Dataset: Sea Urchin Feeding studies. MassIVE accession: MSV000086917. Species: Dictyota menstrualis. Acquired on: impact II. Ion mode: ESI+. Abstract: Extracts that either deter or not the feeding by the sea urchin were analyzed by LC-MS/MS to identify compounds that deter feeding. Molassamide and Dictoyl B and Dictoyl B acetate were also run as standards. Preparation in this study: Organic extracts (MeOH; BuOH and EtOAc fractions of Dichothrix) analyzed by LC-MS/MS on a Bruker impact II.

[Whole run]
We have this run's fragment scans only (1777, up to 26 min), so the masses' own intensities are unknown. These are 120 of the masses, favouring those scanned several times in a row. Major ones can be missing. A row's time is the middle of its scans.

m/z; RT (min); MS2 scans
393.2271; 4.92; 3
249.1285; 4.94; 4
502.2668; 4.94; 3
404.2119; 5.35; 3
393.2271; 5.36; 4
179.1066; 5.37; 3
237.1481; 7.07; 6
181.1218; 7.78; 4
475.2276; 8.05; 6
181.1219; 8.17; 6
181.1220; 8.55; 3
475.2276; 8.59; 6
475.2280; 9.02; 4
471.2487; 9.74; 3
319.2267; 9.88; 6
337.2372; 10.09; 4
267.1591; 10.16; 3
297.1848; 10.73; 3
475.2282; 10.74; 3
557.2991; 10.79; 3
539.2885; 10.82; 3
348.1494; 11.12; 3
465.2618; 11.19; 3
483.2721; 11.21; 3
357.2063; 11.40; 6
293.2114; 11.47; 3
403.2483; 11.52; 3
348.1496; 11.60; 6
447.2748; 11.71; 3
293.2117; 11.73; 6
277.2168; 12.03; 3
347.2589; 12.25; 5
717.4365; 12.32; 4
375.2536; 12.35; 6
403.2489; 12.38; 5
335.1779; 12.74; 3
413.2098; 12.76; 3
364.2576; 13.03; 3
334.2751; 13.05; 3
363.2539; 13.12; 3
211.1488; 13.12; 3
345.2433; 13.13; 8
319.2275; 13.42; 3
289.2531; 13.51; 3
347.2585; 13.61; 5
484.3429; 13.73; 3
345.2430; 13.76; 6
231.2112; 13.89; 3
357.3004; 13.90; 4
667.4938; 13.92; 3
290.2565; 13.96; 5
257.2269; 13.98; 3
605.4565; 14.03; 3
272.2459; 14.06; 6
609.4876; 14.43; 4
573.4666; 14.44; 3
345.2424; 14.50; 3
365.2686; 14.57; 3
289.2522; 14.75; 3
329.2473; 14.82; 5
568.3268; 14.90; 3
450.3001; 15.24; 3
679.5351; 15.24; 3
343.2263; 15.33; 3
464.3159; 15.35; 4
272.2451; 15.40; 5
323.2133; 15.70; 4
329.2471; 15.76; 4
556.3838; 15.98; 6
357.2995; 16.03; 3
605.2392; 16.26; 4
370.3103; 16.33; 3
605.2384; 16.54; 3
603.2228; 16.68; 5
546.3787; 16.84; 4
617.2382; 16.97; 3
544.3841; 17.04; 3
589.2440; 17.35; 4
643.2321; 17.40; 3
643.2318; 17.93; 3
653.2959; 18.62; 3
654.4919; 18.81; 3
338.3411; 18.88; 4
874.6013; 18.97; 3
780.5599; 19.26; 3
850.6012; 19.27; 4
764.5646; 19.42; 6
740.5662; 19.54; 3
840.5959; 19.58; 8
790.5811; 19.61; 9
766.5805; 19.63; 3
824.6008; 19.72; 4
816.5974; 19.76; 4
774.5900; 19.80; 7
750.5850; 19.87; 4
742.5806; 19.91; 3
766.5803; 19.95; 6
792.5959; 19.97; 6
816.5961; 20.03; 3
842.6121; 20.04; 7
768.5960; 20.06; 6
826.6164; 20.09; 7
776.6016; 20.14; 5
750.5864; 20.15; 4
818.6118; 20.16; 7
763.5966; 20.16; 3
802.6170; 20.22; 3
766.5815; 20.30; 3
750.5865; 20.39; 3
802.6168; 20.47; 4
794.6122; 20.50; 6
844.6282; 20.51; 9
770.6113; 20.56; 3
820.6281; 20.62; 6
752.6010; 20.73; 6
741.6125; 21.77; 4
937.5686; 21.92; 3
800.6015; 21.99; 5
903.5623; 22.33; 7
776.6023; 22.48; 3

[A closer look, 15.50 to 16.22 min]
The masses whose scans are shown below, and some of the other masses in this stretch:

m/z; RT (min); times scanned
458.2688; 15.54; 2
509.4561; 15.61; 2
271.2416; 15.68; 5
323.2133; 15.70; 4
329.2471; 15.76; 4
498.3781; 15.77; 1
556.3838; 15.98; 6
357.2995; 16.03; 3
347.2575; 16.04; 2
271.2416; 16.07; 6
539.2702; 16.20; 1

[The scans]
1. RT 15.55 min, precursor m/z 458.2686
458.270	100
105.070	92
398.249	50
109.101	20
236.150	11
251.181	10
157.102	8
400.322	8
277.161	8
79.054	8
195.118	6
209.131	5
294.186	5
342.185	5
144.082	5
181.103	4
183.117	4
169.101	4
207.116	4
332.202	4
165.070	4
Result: Fragments with one fitting formula: 109.101 C8H13+, 105.070 C8H9+, 79.054 C6H7+.

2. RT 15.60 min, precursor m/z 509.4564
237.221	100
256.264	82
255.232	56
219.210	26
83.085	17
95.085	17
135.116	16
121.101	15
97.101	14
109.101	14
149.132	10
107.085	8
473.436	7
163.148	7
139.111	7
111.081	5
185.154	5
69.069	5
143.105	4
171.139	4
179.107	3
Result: The ion is C32H61O4+. Confidence 1.00.
Annotated peaks:
  69.069 C5H9+
  83.085 C6H11+
  95.085 C7H11+
  97.101 C7H13+
  107.085 C8H11+
  109.101 C8H13+
  111.081 C7H11O+
  135.116 C10H15+
  139.111 C9H15O+
  149.132 C11H17+
  163.148 C12H19+
  219.210 C16H27+
  237.221 C16H29O+
  255.232 C16H31O2+
  473.436 C32H57O2+

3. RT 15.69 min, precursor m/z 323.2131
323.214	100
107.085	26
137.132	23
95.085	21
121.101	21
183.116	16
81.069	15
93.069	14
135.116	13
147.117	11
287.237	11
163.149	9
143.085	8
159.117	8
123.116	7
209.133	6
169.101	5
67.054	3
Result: Fragments with one fitting formula: 143.085 C11H11+, 137.132 C10H17+, 135.116 C10H15+, 107.085 C8H11+, 95.085 C7H11+, 93.069 C7H9+, 81.069 C6H9+, 67.054 C5H7+. Ranked ion formulas (unconfirmed): C20H32ClO+ 0.25.

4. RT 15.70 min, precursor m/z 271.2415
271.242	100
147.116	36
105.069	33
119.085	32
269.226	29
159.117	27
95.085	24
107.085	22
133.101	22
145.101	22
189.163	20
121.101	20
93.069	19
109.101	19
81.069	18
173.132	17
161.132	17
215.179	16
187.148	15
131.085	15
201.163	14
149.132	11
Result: The ion is C20H31+. Confidence 1.00.
Annotated peaks:
  81.069 C6H9+
  93.069 C7H9+
  95.085 C7H11+
  105.069 C8H9+
  107.085 C8H11+
  109.101 C8H13+
  119.085 C9H11+
  149.132 C11H17+
  161.132 C12H17+
  173.132 C13H17+
  187.148 C14H19+
  189.163 C14H21+
  201.163 C15H21+
  215.179 C16H23+
  271.242 C20H31+ precursor

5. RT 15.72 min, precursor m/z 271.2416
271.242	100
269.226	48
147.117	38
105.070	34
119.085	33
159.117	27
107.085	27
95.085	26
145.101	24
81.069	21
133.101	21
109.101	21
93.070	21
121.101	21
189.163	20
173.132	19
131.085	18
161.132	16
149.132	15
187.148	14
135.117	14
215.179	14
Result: The ion is C20H31+. Confidence 1.00.
Annotated peaks:
  81.069 C6H9+
  93.070 C7H9+
  95.085 C7H11+
  105.070 C8H9+
  107.085 C8H11+
  109.101 C8H13+
  119.085 C9H11+
  135.117 C10H15+
  149.132 C11H17+
  161.132 C12H17+
  173.132 C13H17+
  187.148 C14H19+
  189.163 C14H21+
  215.179 C16H23+
  271.242 C20H31+ precursor

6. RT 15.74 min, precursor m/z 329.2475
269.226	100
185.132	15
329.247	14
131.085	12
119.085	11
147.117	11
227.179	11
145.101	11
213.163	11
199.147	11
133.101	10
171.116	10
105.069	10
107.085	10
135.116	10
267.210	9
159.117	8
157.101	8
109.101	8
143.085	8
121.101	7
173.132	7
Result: The ion is C22H33O2+. Confidence 1.00.
Annotated peaks:
  105.069 C8H9+
  107.085 C8H11+
  109.101 C8H13+
  119.085 C9H11+
  135.116 C10H15+
  143.085 C11H11+
  173.132 C13H17+
  199.147 C15H19+
  213.163 C16H21+
  227.179 C17H23+
  267.210 C20H27+
  269.226 C20H29+
  329.247 C22H33O2+ precursor

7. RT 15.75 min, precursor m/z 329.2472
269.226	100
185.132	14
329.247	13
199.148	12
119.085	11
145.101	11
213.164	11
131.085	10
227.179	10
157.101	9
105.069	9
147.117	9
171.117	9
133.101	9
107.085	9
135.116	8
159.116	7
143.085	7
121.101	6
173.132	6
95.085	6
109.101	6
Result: The ion is C22H33O2+. Confidence 1.00.
Annotated peaks:
  95.085 C7H11+
  105.069 C8H9+
  107.085 C8H11+
  109.101 C8H13+
  119.085 C9H11+
  135.116 C10H15+
  143.085 C11H11+
  173.132 C13H17+
  199.148 C15H19+
  213.164 C16H21+
  227.179 C17H23+
  269.226 C20H29+
  329.247 C22H33O2+ precursor

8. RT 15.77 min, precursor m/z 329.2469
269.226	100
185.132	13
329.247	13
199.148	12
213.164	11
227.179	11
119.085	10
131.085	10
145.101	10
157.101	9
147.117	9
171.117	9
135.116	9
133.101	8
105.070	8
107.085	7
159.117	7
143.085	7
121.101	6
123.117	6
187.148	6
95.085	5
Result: The ion is C22H33O2+. Confidence 1.00.
Annotated peaks:
  95.085 C7H11+
  105.070 C8H9+
  107.085 C8H11+
  119.085 C9H11+
  123.117 C9H15+
  135.116 C10H15+
  143.085 C11H11+
  187.148 C14H19+
  199.148 C15H19+
  213.164 C16H21+
  227.179 C17H23+
  269.226 C20H29+
  329.247 C22H33O2+ precursor

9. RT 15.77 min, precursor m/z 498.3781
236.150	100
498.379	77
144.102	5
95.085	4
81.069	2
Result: The ion is C28H52NO6+. Confidence 0.95. Likely class: Glycerolipids.
Annotated peaks:
  144.102 C7H14NO2+
  236.150 C10H22NO5+
  498.379 C28H52NO6+ precursor

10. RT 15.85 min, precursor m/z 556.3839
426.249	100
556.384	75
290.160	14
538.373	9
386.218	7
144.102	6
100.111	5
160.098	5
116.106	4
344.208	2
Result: Formula only (level 4): C30H53NO8, [M+H]+.
Annotated peaks:
  100.111 C6H14N+
  116.106 C6H14NO+
  144.102 C7H14NO2+
  290.160 C13H24NO6+
  386.218 C19H32NO7+
  426.249 C22H36NO7+
  538.373 C30H52NO7+
  556.384 C30H54NO8+ precursor

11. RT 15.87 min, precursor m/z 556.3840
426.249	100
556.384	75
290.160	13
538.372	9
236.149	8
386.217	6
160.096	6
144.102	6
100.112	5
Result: Formula only (level 4): C30H53NO8, [M+H]+.
Annotated peaks:
  100.112 C6H14N+
  144.102 C7H14NO2+
  160.096 C7H14NO3+
  236.149 C10H22NO5+
  290.160 C13H24NO6+
  386.217 C19H32NO7+
  426.249 C22H36NO7+
  538.372 C30H52NO7+
  556.384 C30H54NO8+ precursor

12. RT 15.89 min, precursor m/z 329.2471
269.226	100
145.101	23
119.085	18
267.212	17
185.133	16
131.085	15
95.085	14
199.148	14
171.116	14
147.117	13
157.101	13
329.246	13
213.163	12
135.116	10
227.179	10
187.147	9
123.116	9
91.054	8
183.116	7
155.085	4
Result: The ion is C22H33O2+. Confidence 1.00.
Annotated peaks:
  91.054 C7H7+
  95.085 C7H11+
  119.085 C9H11+
  123.116 C9H15+
  135.116 C10H15+
  155.085 C12H11+
  187.147 C14H19+
  199.148 C15H19+
  213.163 C16H21+
  227.179 C17H23+
  269.226 C20H29+
  329.246 C22H33O2+ precursor

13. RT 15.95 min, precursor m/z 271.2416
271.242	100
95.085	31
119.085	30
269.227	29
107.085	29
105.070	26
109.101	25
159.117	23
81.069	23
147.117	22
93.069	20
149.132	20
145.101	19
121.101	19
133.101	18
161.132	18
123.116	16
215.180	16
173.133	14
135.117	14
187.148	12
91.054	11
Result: The ion is C20H31+. Confidence 1.00.
Annotated peaks:
  81.069 C6H9+
  91.054 C7H7+
  93.069 C7H9+
  95.085 C7H11+
  105.070 C8H9+
  107.085 C8H11+
  109.101 C8H13+
  119.085 C9H11+
  123.116 C9H15+
  135.117 C10H15+
  149.132 C11H17+
  161.132 C12H17+
  173.133 C13H17+
  187.148 C14H19+
  271.242 C20H31+ precursor

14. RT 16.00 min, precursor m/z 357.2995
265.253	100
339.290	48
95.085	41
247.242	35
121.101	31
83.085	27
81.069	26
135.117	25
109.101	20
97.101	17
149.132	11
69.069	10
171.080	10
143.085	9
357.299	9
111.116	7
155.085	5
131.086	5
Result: C21H40O4, [M+H]+: MG 18:1 or an isomer (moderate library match). The chain is known only by its carbons and double bonds. Class: monoacylglycerol.
Annotated peaks:
  81.069 C6H9+
  83.085 C6H11+
  95.085 C7H11+
  97.101 C7H13+
  109.101 C8H13+
  111.116 C8H15+
  135.117 C10H15+
  149.132 C11H17+
  247.242 C18H31+
  265.253 C18H33O+
  339.290 C21H39O3+
  357.299 C21H41O4+ precursor

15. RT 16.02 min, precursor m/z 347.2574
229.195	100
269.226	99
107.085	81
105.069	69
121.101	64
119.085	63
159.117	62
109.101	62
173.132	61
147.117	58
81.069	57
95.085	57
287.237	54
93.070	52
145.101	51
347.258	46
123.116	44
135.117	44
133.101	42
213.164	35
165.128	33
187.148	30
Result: The ion is C22H35O3+. Confidence 1.00. Likely class: Prenol lipids.
Annotated peaks:
  81.069 C6H9+
  93.070 C7H9+
  95.085 C7H11+
  105.069 C8H9+
  107.085 C8H11+
  109.101 C8H13+
  119.085 C9H11+
  123.116 C9H15+
  135.117 C10H15+
  165.128 C11H17O+
  173.132 C13H17+
  187.148 C14H19+
  213.164 C16H21+
  229.195 C17H25+
  269.226 C20H29+
  287.237 C20H31O+
  347.258 C22H35O3+ precursor

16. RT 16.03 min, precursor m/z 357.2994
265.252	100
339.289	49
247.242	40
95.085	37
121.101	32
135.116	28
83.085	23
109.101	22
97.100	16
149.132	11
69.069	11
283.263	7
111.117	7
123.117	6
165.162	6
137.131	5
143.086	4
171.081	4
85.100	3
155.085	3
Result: MG 18:1, C21H40O4, [M+H]+ (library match).
Annotated peaks:
  83.085 C6H11+
  85.100 C6H13+
  95.085 C7H11+
  97.100 C7H13+
  109.101 C8H13+
  111.117 C8H15+
  123.117 C9H15+
  135.116 C10H15+
  137.131 C10H17+
  149.132 C11H17+
  247.242 C18H31+
  265.252 C18H33O+
  283.263 C18H35O2+
  339.289 C21H39O3+

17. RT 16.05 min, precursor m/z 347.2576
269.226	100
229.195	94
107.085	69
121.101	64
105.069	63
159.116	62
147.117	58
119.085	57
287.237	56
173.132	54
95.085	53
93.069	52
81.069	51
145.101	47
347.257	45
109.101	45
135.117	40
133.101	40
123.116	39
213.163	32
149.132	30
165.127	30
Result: The ion is C22H35O3+. Confidence 1.00.
Annotated peaks:
  81.069 C6H9+
  93.069 C7H9+
  95.085 C7H11+
  105.069 C8H9+
  107.085 C8H11+
  109.101 C8H13+
  119.085 C9H11+
  123.116 C9H15+
  135.117 C10H15+
  149.132 C11H17+
  165.127 C11H17O+
  173.132 C13H17+
  213.163 C16H21+
  229.195 C17H25+
  269.226 C20H29+
  287.237 C20H31O+
  347.257 C22H35O3+ precursor

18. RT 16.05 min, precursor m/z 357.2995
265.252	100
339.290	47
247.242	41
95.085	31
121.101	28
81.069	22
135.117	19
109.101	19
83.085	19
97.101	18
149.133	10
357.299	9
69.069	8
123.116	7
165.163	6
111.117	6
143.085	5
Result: C21H40O4, seen as [M+H]+: MG 18:1. The chain is known only by its carbons and double bonds.
Annotated peaks:
  81.069 C6H9+
  83.085 C6H11+
  95.085 C7H11+
  97.101 C7H13+
  109.101 C8H13+
  111.117 C8H15+
  123.116 C9H15+
  135.117 C10H15+
  149.133 C11H17+
  165.163 C12H21+
  247.242 C18H31+
  265.252 C18H33O+
  339.290 C21H39O3+
  357.299 C21H41O4+ precursor

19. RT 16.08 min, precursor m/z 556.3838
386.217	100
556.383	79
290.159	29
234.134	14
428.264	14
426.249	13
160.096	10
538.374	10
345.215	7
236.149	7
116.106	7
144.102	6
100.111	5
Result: Level 4: C30H53NO8 | [M+H]+.
Annotated peaks:
  100.111 C6H14N+
  116.106 C6H14NO+
  144.102 C7H14NO2+
  160.096 C7H14NO3+
  234.134 C10H20NO5+
  236.149 C10H22NO5+
  290.159 C13H24NO6+
  386.217 C19H32NO7+
  426.249 C22H36NO7+
  428.264 C22H38NO7+
  538.374 C30H52NO7+
  556.383 C30H54NO8+ precursor

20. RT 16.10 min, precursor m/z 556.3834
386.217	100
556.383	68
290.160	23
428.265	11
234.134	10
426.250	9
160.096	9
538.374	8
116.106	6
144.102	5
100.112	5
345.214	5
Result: Formula only (level 4): C30H53NO8, [M+H]+.
Annotated peaks:
  100.112 C6H14N+
  116.106 C6H14NO+
  144.102 C7H14NO2+
  160.096 C7H14NO3+
  234.134 C10H20NO5+
  290.160 C13H24NO6+
  386.217 C19H32NO7+
  426.250 C22H36NO7+
  428.265 C22H38NO7+
  538.374 C30H52NO7+
  556.383 C30H54NO8+ precursor

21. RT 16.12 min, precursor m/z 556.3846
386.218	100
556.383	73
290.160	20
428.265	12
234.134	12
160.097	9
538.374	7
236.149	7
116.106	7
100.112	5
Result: Formula C30H53NO8 ([M+H]+), rings plus double bonds: 5. No structure assigned.
Annotated peaks:
  100.112 C6H14N+
  116.106 C6H14NO+
  160.097 C7H14NO3+
  234.134 C10H20NO5+
  236.149 C10H22NO5+
  290.160 C13H24NO6+
  386.218 C19H32NO7+
  428.265 C22H38NO7+
  538.374 C30H52NO7+
  556.383 C30H54NO8+ precursor

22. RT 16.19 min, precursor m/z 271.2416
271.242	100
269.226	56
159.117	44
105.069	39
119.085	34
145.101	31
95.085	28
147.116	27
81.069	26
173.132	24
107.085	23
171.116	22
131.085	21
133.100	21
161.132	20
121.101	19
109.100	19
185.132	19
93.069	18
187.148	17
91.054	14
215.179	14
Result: The ion is C20H31+. Confidence 1.00.
Annotated peaks:
  81.069 C6H9+
  91.054 C7H7+
  93.069 C7H9+
  95.085 C7H11+
  105.069 C8H9+
  107.085 C8H11+
  109.100 C8H13+
  119.085 C9H11+
  161.132 C12H17+
  173.132 C13H17+
  187.148 C14H19+
  215.179 C16H23+
  271.242 C20H31+ precursor

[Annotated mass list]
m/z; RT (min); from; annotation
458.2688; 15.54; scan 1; no label
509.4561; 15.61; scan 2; C32H61O4+
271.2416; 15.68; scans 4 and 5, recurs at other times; C20H31+ (perhaps background, or a peak's tail)
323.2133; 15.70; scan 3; no label
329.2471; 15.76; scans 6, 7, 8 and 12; C22H33O2+
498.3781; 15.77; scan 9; C28H52NO6+
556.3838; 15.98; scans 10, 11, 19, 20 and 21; probably C30H53NO8 [M+H]+
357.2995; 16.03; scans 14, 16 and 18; putatively MG 18:1, C21H40O4 [M+H]+
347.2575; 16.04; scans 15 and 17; C22H35O3+
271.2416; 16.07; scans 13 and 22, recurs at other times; C20H31+ (perhaps background, or a peak's tail)
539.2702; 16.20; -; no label